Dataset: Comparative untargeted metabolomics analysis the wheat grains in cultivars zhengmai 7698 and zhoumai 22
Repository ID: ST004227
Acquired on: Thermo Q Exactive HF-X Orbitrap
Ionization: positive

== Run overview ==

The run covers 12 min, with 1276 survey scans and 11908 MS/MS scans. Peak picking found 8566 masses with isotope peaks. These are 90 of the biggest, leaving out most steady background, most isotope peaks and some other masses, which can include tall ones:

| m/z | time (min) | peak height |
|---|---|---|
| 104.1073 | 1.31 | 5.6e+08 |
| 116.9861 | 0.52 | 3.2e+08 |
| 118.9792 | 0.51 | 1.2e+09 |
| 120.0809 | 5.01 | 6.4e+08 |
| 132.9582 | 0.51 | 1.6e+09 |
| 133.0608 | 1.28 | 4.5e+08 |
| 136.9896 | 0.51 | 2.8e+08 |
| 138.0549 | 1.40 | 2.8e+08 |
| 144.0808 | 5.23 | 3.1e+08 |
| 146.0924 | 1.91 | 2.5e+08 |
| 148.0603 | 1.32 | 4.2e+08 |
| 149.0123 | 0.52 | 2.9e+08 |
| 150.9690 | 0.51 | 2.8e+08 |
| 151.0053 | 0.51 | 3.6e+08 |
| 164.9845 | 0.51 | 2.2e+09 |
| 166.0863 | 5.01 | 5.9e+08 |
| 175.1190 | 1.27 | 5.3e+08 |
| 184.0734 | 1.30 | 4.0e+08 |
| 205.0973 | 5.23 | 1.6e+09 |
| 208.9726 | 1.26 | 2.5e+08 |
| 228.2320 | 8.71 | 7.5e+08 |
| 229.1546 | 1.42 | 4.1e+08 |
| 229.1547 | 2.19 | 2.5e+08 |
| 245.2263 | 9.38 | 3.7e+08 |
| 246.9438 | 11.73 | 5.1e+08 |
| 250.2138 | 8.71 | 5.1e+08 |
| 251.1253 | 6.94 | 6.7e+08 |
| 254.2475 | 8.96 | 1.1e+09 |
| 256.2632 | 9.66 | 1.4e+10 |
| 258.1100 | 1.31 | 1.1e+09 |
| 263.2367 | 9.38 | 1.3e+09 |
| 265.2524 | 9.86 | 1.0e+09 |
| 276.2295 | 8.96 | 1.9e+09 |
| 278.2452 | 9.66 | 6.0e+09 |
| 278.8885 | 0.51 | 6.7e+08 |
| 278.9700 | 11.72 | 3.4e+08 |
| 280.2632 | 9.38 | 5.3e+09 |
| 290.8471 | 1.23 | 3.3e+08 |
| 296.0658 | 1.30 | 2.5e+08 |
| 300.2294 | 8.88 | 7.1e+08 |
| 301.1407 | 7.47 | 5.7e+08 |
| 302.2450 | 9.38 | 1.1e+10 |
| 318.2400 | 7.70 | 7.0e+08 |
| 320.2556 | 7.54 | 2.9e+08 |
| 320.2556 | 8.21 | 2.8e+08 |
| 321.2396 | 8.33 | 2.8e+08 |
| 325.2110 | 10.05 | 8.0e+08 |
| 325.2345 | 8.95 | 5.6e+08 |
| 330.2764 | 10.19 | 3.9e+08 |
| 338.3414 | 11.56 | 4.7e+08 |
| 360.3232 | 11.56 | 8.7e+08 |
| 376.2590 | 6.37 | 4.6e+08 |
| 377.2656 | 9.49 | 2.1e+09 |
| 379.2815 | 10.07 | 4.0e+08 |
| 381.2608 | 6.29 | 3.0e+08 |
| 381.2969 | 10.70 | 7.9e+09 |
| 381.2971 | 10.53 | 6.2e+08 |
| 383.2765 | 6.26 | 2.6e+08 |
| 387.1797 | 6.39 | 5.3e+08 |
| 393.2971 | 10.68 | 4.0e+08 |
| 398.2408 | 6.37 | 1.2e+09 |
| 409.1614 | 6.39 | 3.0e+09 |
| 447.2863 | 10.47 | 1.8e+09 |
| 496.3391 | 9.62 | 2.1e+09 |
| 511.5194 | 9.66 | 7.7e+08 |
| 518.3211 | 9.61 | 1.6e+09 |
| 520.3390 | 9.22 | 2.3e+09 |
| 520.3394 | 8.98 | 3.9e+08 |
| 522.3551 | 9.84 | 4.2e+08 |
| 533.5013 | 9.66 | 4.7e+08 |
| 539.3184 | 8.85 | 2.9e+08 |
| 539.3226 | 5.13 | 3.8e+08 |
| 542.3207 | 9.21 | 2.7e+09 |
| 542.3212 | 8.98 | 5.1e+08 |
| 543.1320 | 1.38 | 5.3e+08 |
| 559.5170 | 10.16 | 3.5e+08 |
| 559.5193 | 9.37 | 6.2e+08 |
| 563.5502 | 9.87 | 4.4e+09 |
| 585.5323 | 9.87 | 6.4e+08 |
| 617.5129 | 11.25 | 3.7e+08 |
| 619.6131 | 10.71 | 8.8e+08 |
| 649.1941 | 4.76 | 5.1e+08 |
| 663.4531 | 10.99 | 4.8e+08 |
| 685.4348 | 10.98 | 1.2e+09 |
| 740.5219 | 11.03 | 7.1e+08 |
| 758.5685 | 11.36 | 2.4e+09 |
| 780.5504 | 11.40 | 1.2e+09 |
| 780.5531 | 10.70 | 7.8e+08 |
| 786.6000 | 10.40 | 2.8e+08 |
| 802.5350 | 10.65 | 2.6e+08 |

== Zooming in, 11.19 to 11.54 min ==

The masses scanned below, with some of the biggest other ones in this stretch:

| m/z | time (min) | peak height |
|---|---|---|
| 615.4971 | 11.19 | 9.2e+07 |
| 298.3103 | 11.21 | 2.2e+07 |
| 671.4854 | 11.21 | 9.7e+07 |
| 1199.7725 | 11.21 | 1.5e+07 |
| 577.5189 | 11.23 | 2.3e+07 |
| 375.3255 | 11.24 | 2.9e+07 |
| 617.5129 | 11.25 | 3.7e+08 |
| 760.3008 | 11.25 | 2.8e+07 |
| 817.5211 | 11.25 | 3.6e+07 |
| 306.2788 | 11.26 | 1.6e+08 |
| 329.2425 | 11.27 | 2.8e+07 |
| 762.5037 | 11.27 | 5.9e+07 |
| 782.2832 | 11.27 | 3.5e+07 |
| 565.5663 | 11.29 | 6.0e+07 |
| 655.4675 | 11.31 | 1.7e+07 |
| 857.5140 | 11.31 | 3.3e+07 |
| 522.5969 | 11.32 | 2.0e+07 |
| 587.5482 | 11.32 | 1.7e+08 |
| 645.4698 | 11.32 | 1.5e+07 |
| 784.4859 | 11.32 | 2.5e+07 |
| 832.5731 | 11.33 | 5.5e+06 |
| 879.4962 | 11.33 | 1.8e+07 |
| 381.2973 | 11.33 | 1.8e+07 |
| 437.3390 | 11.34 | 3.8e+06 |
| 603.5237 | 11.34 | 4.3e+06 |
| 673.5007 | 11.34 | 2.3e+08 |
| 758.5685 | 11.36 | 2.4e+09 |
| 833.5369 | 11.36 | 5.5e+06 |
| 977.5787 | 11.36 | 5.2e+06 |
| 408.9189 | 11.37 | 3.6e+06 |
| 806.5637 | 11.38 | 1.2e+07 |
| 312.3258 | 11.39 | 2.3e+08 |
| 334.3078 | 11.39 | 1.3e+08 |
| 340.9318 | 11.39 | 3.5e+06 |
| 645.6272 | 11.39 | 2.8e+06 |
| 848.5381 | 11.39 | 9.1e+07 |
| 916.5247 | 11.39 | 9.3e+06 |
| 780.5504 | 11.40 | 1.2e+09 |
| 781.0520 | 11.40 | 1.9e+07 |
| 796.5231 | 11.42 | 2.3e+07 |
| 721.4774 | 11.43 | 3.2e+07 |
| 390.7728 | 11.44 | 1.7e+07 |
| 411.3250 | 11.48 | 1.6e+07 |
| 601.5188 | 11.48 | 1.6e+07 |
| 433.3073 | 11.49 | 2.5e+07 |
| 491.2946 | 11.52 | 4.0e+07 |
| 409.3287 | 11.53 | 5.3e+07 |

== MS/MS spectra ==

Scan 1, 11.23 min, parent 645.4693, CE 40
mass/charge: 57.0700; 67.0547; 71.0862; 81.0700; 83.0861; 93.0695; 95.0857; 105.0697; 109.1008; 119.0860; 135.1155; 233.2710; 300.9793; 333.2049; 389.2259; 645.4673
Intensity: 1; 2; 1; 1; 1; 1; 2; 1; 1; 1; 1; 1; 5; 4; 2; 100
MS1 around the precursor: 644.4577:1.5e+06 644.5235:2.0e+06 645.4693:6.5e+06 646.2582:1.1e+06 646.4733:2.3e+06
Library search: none. No formula scored well. Low-mass fragments fit 119.0860 C9H11+, 109.1008 C8H13+, 105.0697 C8H9+, 95.0857 C7H11+, 93.0695 C7H9+, 83.0861 C6H11+, 81.0700 C6H9+, 71.0862 C5H11+, 67.0547 C5H7+, 57.0700 C4H9+.

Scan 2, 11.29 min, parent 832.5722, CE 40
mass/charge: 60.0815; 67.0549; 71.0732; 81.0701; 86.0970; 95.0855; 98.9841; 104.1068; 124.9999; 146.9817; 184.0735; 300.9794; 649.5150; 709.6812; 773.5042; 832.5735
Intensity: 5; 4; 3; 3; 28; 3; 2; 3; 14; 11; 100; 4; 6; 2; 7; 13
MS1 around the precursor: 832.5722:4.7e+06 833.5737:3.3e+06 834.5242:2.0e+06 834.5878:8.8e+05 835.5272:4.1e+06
Best ion formula, uncertain: C44H83NO11P+. A better scan would help confirm this. (p = 0.71).
Fragment ions:
60.0815: C3H10N+
86.0970: C5H12N+
124.9999: C2H6O4P+
184.0735: C5H15NO4P+
832.5735: precursor

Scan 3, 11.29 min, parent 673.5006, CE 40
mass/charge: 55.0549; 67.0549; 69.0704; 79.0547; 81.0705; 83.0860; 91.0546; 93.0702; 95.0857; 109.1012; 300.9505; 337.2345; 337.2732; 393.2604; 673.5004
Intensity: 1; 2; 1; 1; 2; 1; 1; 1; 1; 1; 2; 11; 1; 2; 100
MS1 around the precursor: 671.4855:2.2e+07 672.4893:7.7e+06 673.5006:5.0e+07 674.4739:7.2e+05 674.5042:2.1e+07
Best ion formula, uncertain: C39H70NaO7+.
Fragment ions:
55.0549: C4H7+
67.0549: C5H7+
69.0704: C5H9+
79.0547: C6H7+
81.0705: C6H9+
83.0860: C6H11+
91.0546: C7H7+
93.0702: C7H9+
95.0857: C7H11+
109.1012: C8H13+
337.2345: C18H34NaO4+
393.2604: C21H38NaO5+
673.5004: precursor

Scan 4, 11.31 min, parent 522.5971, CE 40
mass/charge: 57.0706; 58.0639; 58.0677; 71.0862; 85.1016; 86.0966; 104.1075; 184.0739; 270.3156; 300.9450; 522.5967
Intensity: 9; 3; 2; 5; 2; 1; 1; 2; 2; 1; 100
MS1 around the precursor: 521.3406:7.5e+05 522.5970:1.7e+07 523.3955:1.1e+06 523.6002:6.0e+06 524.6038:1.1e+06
Ion C36H76N+, likely [M+H]+ of C36H75N; structure open. (p = 0.70). Likely class: Organonitrogen compounds.
Ranked candidates for C36H75N [M+H]+:
N,N-dimethyltetratriacontan-1-amine, CCCCCCCCCCCCCCCCCCCCCCCCCCCCCCCCCCN(C)C (0.16)
N-methylpentatriacontan-1-amine, CCCCCCCCCCCCCCCCCCCCCCCCCCCCCCCCCCCNC (0.06)
N,N-Didodecyl-1-dodecanamine, CCCCCCCCCCCCN(CCCCCCCCCCCC)CCCCCCCCCCCC (0.06)
hexatriacontan-1-amine, CCCCCCCCCCCCCCCCCCCCCCCCCCCCCCCCCCCCN (0.06)
not listed (0.66)
Fragment ions:
57.0706: C4H9+
71.0862: C5H11+
85.1016: C6H13+
86.0966: C5H12N+
270.3156: C18H40N+
522.5967: precursor

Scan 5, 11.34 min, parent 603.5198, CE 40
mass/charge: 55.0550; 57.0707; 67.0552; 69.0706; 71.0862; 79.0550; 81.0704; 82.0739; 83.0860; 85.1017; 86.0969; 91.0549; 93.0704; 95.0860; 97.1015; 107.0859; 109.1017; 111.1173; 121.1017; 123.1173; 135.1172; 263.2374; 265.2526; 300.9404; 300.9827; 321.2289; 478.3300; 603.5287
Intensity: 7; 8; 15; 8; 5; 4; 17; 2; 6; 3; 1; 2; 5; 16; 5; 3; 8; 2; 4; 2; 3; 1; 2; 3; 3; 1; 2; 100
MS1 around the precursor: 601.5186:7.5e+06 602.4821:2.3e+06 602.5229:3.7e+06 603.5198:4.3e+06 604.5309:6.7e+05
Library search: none. Ranked ion formulas (unconfirmed): C35H71O7+, score 0.86. Top candidate: [M+H]+ of C35H70O7. If C35H71O7+: assigned product ions: 321.2289 C16H33O6+, 265.2526 C18H33O+, 263.2374 C18H31O+, 135.1172 C10H15+, 123.1173 C9H15+, 121.1017 C9H13+, 111.1173 C8H15+, 109.1017 C8H13+, 107.0859 C8H11+, 97.1015 C7H13+, 95.0860 C7H11+, 93.0704 C7H9+, 91.0549 C7H7+, 85.1017 C6H13+, 83.0860 C6H11+, 81.0704 C6H9+, 79.0550 C6H7+, 71.0862 C5H11+, 69.0706 C5H9+, 67.0552 C5H7+, 57.0707 C4H9+, 55.0550 C4H7+.

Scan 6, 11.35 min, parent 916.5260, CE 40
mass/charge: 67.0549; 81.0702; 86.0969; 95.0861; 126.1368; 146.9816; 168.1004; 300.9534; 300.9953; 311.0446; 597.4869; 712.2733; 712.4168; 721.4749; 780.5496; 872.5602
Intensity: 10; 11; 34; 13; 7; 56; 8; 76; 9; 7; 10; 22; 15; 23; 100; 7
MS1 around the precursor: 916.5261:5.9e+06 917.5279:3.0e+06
Best ion formula, uncertain: C46H78NO17+. A better scan would help confirm this. (p = 0.69).
Fragment ions:
67.0549: C5H7+
81.0702: C6H9+
95.0861: C7H11+
597.4869: C39H65O4+
712.4168: C33H62NO15+
721.4749: C37H69O13+

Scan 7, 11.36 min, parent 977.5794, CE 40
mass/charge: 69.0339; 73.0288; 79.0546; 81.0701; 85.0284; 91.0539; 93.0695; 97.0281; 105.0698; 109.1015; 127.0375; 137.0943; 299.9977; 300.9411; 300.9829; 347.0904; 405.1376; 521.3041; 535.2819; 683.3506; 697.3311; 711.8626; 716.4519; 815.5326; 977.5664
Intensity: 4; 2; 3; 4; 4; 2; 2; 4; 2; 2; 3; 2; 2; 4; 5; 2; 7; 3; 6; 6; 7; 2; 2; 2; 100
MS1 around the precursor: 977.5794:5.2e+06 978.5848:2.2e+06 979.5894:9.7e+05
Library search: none. No formula scored well. Low-mass fragments fit 109.1015 C8H13+, 105.0698 C8H9+, 93.0695 C7H9+, 91.0539 C7H7+, 85.0284 C4H5O2+, 81.0701 C6H9+, 79.0546 C6H7+, 73.0288 C3H5O2+, 69.0339 C4H5O+. Often a marker: 91.0539 (benzyl or tropylium); isomers are possible.

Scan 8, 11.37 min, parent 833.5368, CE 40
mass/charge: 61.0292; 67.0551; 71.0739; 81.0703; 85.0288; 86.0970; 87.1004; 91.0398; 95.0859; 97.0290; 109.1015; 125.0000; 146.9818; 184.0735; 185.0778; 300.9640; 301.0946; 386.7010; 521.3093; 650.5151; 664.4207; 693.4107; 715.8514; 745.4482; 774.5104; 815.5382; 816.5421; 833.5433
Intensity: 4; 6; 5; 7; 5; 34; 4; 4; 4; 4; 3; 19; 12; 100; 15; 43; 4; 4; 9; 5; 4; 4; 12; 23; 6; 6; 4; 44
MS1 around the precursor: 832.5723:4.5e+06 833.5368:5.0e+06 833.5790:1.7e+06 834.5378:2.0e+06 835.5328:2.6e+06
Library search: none. No formula scored well. Low-mass fragments fit 86.0970 C5H12N+, 81.0703 C6H9+, 67.0551 C5H7+.

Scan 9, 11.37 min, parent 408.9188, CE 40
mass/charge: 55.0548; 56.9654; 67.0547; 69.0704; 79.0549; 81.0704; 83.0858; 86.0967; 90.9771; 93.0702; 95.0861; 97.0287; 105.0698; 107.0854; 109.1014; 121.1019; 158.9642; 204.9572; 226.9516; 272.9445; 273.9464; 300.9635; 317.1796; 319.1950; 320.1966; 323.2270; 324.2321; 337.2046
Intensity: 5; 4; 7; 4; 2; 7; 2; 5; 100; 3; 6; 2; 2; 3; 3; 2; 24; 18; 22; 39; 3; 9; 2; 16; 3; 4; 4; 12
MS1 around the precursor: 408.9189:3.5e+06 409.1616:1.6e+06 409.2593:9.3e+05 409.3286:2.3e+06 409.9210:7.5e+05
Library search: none. No formula scored well. Low-mass fragments fit 95.0861 C7H11+, 86.0967 C5H12N+, 81.0704 C6H9+, 67.0547 C5H7+. The spectrum may be mixed.

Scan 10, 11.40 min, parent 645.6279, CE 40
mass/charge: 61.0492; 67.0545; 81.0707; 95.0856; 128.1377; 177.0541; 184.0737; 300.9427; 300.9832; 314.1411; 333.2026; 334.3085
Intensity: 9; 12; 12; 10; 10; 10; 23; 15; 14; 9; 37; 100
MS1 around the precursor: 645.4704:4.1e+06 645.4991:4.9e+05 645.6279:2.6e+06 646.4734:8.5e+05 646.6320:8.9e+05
Tentatively Icosanamide, CCCCCCCCCCCCCCCCCCCC(N)=O or a related isomer (C20H41NO, [2M+Na]+). (p = 0.52) Likely class: Fatty Acyls. Another ion of the same compound would help confirm this. The spectrum may be mixed.
Fragment ions:
67.0545: C5H7+
81.0707: C6H9+
95.0856: C7H11+
334.3085: C20H41NNaO+

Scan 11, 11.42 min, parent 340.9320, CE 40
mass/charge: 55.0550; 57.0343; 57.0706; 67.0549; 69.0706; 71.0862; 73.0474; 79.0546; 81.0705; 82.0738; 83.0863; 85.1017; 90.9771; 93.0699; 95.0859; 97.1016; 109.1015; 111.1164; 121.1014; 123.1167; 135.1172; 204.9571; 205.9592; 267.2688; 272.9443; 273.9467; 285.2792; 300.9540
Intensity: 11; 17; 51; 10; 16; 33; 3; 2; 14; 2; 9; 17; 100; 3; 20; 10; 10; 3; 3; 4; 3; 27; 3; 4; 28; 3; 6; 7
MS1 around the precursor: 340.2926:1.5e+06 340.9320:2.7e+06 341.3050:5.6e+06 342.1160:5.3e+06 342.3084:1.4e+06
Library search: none. No formula scored well. Low-mass fragments fit 109.1015 C8H13+, 97.1016 C7H13+, 95.0859 C7H11+, 85.1017 C6H13+, 83.0863 C6H11+, 81.0705 C6H9+, 71.0862 C5H11+, 69.0706 C5H9+, 67.0549 C5H7+, 57.0706 C4H9+, 57.0343 C3H5O+, 55.0550 C4H7+. The spectrum may be mixed.

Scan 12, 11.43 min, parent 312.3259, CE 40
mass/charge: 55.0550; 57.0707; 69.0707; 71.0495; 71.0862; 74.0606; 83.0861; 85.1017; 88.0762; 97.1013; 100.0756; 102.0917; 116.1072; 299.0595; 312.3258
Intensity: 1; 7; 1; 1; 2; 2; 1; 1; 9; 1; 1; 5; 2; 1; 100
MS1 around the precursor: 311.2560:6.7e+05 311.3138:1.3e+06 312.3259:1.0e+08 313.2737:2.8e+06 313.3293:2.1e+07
Comes out with scan 10, and the two masses fit one molecule, C20H41NO, as [2M+Na]+ there and [M+H]+ here. Tentatively Icosanamide, CCCCCCCCCCCCCCCCCCCC(N)=O or a related isomer (C20H41NO, [M+H]+). (p = 0.53). Likely class: Fatty Acyls.
Ranked candidates for C20H41NO [M+H]+:
Icosanamide, CCCCCCCCCCCCCCCCCCCC(N)=O (0.35)
not listed (0.65)
Fragment ions:
55.0550: C4H7+
57.0707: C4H9+
69.0707: C5H9+
71.0495: C4H7O+
71.0862: C5H11+
74.0606: C3H8NO+
83.0861: C6H11+
85.1017: C6H13+
88.0762: C4H10NO+
97.1013: C7H13+
100.0756: C5H10NO+
102.0917: C5H12NO+
116.1072: C6H14NO+
312.3258: precursor

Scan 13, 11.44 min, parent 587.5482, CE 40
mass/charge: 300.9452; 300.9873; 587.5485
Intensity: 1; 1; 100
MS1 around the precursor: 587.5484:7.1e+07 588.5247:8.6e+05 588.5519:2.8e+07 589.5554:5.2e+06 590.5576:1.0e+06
Composition C36H72N2NaO2+; not identified further. Another ion of the same compound would help confirm this.

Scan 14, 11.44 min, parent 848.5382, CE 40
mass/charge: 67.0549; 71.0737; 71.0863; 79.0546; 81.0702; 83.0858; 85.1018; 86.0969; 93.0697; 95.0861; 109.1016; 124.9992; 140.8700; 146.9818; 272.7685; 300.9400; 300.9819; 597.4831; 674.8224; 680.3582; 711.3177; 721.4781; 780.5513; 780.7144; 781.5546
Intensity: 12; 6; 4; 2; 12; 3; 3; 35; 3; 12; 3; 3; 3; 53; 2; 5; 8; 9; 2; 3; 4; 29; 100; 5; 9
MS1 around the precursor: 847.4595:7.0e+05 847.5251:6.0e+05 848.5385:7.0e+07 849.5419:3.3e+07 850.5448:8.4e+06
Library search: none. No formula scored well. Low-mass fragments fit 95.0861 C7H11+, 86.0969 C5H12N+, 81.0702 C6H9+, 67.0549 C5H7+. Often a marker: 86.0969 (leucine or isoleucine immonium); isomers are possible.

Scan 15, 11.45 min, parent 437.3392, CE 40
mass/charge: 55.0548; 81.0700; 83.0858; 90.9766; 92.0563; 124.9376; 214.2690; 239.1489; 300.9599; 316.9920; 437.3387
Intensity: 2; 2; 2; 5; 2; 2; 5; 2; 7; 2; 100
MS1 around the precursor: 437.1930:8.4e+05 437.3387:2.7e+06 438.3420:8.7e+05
Composition C28H46NaO2+; not identified further. Another ion of the same compound would help confirm this.

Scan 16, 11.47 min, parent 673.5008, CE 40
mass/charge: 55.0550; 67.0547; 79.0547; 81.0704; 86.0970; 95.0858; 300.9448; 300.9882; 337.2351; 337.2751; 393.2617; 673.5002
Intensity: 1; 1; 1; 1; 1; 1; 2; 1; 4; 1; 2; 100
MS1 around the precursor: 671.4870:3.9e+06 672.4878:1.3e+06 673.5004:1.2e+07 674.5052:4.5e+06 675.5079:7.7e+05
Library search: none. No formula scored well. Low-mass fragments fit 95.0858 C7H11+, 86.0970 C5H12N+, 81.0704 C6H9+, 79.0547 C6H7+, 67.0547 C5H7+, 55.0550 C4H7+.

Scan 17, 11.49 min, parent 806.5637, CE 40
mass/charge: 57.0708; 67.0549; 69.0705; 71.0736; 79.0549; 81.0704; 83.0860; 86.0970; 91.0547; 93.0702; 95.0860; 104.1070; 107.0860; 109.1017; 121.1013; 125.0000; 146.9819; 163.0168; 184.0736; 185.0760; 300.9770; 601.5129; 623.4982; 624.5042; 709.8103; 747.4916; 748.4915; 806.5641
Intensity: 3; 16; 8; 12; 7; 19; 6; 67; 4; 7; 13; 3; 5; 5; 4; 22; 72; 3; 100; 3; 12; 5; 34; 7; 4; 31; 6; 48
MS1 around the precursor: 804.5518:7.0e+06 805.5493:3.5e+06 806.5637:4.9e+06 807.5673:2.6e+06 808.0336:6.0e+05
Best ion formula, uncertain: C44H82NNaO8P+. A better scan would help confirm this. (p = 0.84).
Fragment ions:
67.0549: C5H7+
69.0705: C5H9+
79.0549: C6H7+
81.0704: C6H9+
83.0860: C6H11+
86.0970: C5H12N+
91.0547: C7H7+
93.0702: C7H9+
95.0860: C7H11+
107.0860: C8H11+
109.1017: C8H13+
121.1013: C9H13+
146.9819: C2H5NaO4P+
748.4915: C40H72NNaO8P+ (loss of C4H10)
806.5641: precursor

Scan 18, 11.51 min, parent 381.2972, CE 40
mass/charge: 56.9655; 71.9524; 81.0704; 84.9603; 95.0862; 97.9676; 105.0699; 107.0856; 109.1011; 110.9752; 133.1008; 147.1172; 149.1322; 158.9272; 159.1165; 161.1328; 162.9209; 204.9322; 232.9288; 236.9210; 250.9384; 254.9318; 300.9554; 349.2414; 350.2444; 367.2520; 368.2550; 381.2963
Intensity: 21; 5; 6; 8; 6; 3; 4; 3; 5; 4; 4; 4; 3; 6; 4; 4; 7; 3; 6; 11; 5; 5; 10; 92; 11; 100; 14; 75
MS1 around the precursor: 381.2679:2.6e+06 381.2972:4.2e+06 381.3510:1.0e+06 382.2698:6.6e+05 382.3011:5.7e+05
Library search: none. No formula scored well. Low-mass fragments fit 95.0862 C7H11+, 81.0704 C6H9+.

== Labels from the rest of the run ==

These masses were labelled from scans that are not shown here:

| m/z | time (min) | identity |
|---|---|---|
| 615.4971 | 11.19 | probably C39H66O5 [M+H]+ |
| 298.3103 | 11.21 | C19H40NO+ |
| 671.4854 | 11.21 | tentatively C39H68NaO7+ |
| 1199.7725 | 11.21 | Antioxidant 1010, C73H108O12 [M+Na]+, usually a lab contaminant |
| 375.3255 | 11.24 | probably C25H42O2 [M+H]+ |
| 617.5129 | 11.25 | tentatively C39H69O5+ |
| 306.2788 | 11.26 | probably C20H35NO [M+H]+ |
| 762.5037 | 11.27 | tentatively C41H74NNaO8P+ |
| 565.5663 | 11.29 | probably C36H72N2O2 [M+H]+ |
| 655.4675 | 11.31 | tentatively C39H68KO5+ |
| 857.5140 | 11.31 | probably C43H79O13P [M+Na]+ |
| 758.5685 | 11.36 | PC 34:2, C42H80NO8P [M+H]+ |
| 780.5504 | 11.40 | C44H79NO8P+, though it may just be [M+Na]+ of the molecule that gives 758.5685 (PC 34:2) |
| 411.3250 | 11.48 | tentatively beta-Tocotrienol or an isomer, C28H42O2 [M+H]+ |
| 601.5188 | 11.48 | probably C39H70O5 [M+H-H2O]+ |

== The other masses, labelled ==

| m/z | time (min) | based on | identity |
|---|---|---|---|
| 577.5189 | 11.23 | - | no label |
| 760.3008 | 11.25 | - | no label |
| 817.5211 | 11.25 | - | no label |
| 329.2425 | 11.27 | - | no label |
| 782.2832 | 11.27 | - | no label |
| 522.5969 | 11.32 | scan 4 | probably C36H75N [M+H]+ |
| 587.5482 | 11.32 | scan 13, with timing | probably [M+Na]+ of the molecule that gives 565.5663 (C36H72N2O2) |
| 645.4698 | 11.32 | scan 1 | no label |
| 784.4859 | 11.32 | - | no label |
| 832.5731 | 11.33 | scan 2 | tentatively C44H83NO11P+ |
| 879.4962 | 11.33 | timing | probably [M+2Na-H]+ of the molecule that gives 857.5140 (C43H79O13P) |
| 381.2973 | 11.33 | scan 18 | no label |
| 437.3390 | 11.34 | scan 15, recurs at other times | probably C28H46NaO2+ (perhaps background, or a peak's tail) |
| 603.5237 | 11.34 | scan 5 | no label |
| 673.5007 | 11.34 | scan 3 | tentatively C39H70NaO7+ |
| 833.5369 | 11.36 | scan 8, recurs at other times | no label (perhaps background, or a peak's tail) |
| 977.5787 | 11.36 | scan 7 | no label |
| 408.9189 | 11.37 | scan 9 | no label |
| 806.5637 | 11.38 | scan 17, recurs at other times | tentatively C44H82NNaO8P+ (perhaps background, or a peak's tail) |
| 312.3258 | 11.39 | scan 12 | tentatively Icosanamide or an isomer, C20H41NO [M+H]+ |
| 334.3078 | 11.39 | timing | probably [M+Na]+ of the molecule that gives 312.3258 (tentatively Icosanamide or an isomer) |
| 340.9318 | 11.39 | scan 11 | no label |
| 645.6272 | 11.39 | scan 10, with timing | probably [2M+Na]+ of the molecule that gives 312.3258 (tentatively Icosanamide or an isomer) |
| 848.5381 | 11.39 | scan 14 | no label |
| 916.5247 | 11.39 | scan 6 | tentatively C46H78NO17+ |
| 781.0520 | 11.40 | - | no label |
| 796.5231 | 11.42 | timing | probably [M+K]+ of the molecule that gives 758.5685 (PC 34:2) |
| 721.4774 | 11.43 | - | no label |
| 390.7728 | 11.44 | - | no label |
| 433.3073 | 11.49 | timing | probably [M+Na]+ of the molecule that gives 411.3250 (tentatively beta-Tocotrienol or an isomer) |
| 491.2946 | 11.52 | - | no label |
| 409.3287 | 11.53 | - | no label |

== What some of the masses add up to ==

- At 11.29 min, 2 masses probably come from one molecule, C36H72N2O2: 565.5663 [M+H]+ and 587.5482 [M+Na]+.
- At 11.31 min, 2 masses probably come from one molecule, C43H79O13P: 857.5140 [M+Na]+ and 879.4962 [M+2Na-H]+.
- At 11.36 min, 2 masses probably come from one molecule, PC 34:2 (C42H80NO8P): 758.5685 [M+H]+ and 796.5231 [M+K]+.
- At 11.39 min, 3 masses probably come from one molecule, tentatively Icosanamide or an isomer (C20H41NO): 312.3258 [M+H]+, 334.3078 [M+Na]+ and 645.6272 [2M+Na]+.
- At 11.48 min, 2 masses probably come from one molecule, tentatively beta-Tocotrienol or an isomer (C28H42O2): 411.3250 [M+H]+ and 433.3073 [M+Na]+.